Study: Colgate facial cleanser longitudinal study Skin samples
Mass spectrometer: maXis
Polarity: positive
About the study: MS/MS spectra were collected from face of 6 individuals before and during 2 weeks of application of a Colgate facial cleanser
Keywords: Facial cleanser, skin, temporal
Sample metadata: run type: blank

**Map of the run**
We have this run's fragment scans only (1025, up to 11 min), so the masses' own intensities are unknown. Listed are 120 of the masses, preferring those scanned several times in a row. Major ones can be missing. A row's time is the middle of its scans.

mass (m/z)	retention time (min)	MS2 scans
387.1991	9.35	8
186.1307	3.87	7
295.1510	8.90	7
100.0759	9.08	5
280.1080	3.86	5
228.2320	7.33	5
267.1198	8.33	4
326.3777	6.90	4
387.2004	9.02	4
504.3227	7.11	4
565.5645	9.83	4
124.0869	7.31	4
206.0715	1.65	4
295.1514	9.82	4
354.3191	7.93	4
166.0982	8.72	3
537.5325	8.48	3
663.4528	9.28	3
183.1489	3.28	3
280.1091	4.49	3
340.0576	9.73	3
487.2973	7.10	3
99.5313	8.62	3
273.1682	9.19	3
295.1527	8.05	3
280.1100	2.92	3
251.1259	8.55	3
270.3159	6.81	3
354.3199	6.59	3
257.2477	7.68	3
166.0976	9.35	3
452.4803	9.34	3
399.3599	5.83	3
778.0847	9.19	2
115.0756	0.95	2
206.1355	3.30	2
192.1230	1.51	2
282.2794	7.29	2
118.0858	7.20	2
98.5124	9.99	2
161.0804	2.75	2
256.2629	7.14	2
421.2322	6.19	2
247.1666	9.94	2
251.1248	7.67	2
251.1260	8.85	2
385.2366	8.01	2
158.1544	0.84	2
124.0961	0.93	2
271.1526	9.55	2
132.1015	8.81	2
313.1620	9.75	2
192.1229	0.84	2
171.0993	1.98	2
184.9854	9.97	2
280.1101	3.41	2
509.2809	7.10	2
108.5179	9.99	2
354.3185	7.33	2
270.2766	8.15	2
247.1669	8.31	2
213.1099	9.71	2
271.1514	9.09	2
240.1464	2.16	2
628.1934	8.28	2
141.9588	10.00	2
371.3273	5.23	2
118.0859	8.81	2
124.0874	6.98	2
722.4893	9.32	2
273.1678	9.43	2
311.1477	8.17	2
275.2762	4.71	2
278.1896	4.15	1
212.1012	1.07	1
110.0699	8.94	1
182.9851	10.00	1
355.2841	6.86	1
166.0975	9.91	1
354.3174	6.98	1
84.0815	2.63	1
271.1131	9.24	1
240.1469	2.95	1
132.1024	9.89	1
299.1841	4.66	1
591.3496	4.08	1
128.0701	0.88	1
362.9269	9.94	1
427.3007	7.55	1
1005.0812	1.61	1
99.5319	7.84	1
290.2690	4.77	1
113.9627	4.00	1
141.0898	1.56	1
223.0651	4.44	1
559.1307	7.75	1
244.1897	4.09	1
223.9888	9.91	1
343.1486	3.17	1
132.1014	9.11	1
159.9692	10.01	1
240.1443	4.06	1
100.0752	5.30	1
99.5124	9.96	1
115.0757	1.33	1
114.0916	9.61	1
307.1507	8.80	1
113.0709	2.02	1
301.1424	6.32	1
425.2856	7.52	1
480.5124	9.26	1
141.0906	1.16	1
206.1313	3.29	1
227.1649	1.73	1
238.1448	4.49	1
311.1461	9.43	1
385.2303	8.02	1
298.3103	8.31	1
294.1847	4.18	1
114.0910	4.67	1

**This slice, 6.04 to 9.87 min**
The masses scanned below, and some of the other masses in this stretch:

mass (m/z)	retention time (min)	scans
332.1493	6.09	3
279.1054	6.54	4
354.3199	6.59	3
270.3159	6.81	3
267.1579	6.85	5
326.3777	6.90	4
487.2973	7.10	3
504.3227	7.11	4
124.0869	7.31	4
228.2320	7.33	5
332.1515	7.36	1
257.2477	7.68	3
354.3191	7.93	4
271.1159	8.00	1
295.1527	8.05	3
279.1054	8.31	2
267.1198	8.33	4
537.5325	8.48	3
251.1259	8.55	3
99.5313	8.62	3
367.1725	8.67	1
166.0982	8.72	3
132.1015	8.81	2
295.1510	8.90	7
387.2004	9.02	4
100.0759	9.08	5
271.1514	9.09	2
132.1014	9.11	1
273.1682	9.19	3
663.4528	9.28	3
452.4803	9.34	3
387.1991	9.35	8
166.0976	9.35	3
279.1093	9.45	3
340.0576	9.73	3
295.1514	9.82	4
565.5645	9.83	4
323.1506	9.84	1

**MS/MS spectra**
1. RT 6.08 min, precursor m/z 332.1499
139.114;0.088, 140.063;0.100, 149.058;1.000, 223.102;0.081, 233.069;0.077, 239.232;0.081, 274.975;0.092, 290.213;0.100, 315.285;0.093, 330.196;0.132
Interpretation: Best ion formula, uncertain: C18H22NO5+. Another ion of the same compound would help confirm this.
Peak assignments: 149.058: C9H9O2+ (C9H13NO3 lost)

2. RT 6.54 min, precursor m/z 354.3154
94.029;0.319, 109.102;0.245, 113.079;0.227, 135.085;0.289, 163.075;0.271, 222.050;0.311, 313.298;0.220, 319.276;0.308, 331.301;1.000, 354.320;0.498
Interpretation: Best ion formula, uncertain: C23H41NNa+. Another ion of the same compound would help confirm this. Much of the strong signal is not assigned to this ion.

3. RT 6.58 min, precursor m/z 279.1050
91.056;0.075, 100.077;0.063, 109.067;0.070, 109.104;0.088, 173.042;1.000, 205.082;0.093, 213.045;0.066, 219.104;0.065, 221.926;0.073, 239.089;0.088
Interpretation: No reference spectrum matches. Candidate ion formulas, none certain: C15H19O3S+, score 0.09.

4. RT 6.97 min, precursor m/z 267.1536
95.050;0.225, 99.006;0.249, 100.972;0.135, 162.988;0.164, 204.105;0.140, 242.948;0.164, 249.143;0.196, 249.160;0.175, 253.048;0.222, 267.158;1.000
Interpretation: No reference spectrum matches. No confident formula. Neutral losses: H2O to 249.143. Low-mass fragments fit 95.050 C6H7O+.

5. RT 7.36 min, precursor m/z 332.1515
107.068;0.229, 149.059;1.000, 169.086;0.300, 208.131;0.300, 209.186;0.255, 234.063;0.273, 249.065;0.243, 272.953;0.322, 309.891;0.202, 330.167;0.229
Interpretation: Best ion formula, uncertain: C18H22NO5+. A better scan would help confirm this.

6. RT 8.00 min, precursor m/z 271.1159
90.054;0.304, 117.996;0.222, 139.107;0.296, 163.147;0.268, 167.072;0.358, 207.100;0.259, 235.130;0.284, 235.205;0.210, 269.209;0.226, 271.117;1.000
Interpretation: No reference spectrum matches. No confident formula. Neutral losses: CH2O2 + H2O to 207.100. Low-mass fragments fit 90.054 C3H8NO2+.

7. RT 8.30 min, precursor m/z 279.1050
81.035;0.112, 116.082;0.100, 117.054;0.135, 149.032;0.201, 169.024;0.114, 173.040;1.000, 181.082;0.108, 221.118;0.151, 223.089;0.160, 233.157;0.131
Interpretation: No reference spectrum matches. No confident formula. Neutral losses: C6H10O5 to 117.054. Low-mass fragments fit 117.054 C5H9O3+, 81.035 C5H5O+.

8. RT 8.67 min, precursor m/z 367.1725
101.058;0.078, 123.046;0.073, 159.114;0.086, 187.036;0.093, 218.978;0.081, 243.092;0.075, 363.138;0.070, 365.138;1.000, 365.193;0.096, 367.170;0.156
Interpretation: Best ion formula, uncertain: C17H28NaO7+. The call may need more than this one scan. Much of the strong signal is not assigned to this ion.

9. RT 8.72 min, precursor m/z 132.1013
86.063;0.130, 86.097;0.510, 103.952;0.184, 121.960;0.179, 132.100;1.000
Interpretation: Likely formula C6H13NO2 ([M+H]+, ion C6H14NO2+). Class: Carboxylic acids and derivatives.
Peak assignments: 86.097: C5H12N+ (CH2O2 lost); 132.100: C6H14NO2+ (precursor)
Candidates for C6H13NO2 [M+H]+, with the chance of each: Leucine, CC(C)CC(N)C(=O)O 0.11; Isoleucine, CCC(C)C(N)C(=O)O 0.03; none of these 0.86

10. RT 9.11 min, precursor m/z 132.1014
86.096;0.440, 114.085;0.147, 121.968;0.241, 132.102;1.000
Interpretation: Likely formula C6H13NO2 ([M+H]+, ion C6H14NO2+). Class: Carboxylic acids and derivatives.
Peak assignments: 86.096: C5H12N+ (CH2O2 lost); 132.102: C6H14NO2+ (precursor)
Candidates for C6H13NO2 [M+H]+, with the chance of each: Isoleucine, CCC(C)C(N)C(=O)O 0.26; Leucine, CC(C)CC(N)C(=O)O 0.04; none of these 0.70

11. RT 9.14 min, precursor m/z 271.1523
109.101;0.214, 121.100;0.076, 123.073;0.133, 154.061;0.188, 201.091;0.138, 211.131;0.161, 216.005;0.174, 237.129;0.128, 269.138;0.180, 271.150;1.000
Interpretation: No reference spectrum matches. No confident formula. Neutral losses: C2H4O2 to 211.131, C6H10O5 to 109.101. Low-mass fragments fit 109.101 C8H13+.

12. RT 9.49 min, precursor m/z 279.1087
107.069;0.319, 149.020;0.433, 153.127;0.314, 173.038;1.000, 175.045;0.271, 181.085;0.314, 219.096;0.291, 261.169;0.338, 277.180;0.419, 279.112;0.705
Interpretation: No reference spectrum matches. No confident formula. Low-mass fragments fit 107.069 C4H11O3+.

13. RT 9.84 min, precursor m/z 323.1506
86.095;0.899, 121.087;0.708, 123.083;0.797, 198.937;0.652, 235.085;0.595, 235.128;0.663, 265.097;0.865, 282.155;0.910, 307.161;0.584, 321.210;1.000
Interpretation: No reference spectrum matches. No confident formula. Low-mass fragments fit 86.095 C5H12N+. Possible markers: 86.095 (leucine or isoleucine immonium).

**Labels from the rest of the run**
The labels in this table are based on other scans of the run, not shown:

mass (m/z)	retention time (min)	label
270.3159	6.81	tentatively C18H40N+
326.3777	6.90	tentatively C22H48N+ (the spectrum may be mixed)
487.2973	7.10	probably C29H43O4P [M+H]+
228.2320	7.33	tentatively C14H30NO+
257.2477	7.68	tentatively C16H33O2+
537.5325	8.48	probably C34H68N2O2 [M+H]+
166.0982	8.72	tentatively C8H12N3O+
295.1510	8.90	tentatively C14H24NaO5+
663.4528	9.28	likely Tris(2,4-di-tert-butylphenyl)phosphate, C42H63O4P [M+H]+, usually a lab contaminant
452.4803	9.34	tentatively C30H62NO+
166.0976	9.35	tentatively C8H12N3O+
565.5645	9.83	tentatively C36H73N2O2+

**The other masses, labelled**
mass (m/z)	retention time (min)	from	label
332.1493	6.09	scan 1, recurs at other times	tentatively C18H22NO5+ (perhaps background, or a peak's tail)
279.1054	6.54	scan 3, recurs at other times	no label (perhaps background, or a peak's tail)
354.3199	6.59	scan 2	tentatively C23H41NNa+ (the spectrum may be mixed)
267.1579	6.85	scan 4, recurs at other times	no label (perhaps background, or a peak's tail)
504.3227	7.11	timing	probably [M+NH4]+ of the molecule that gives 487.2973 (C29H43O4P)
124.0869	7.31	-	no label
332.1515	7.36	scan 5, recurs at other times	tentatively C18H22NO5+ (perhaps background, or a peak's tail)
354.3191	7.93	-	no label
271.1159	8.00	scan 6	no label
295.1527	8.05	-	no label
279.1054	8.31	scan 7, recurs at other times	no label (perhaps background, or a peak's tail)
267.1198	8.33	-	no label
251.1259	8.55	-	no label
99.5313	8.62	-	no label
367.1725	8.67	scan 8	tentatively C17H28NaO7+ (the spectrum may be mixed)
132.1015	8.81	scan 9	probably C6H13NO2 [M+H]+
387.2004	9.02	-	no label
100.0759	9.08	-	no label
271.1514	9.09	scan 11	no label
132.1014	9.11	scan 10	probably C6H13NO2 [M+H]+
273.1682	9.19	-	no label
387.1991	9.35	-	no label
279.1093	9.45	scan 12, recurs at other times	no label (perhaps background, or a peak's tail)
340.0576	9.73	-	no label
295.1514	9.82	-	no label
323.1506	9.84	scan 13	no label

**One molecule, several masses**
- At 7.10 min, 2 masses probably come from one molecule, C29H43O4P: 487.2973 [M+H]+ and 504.3227 [M+NH4]+.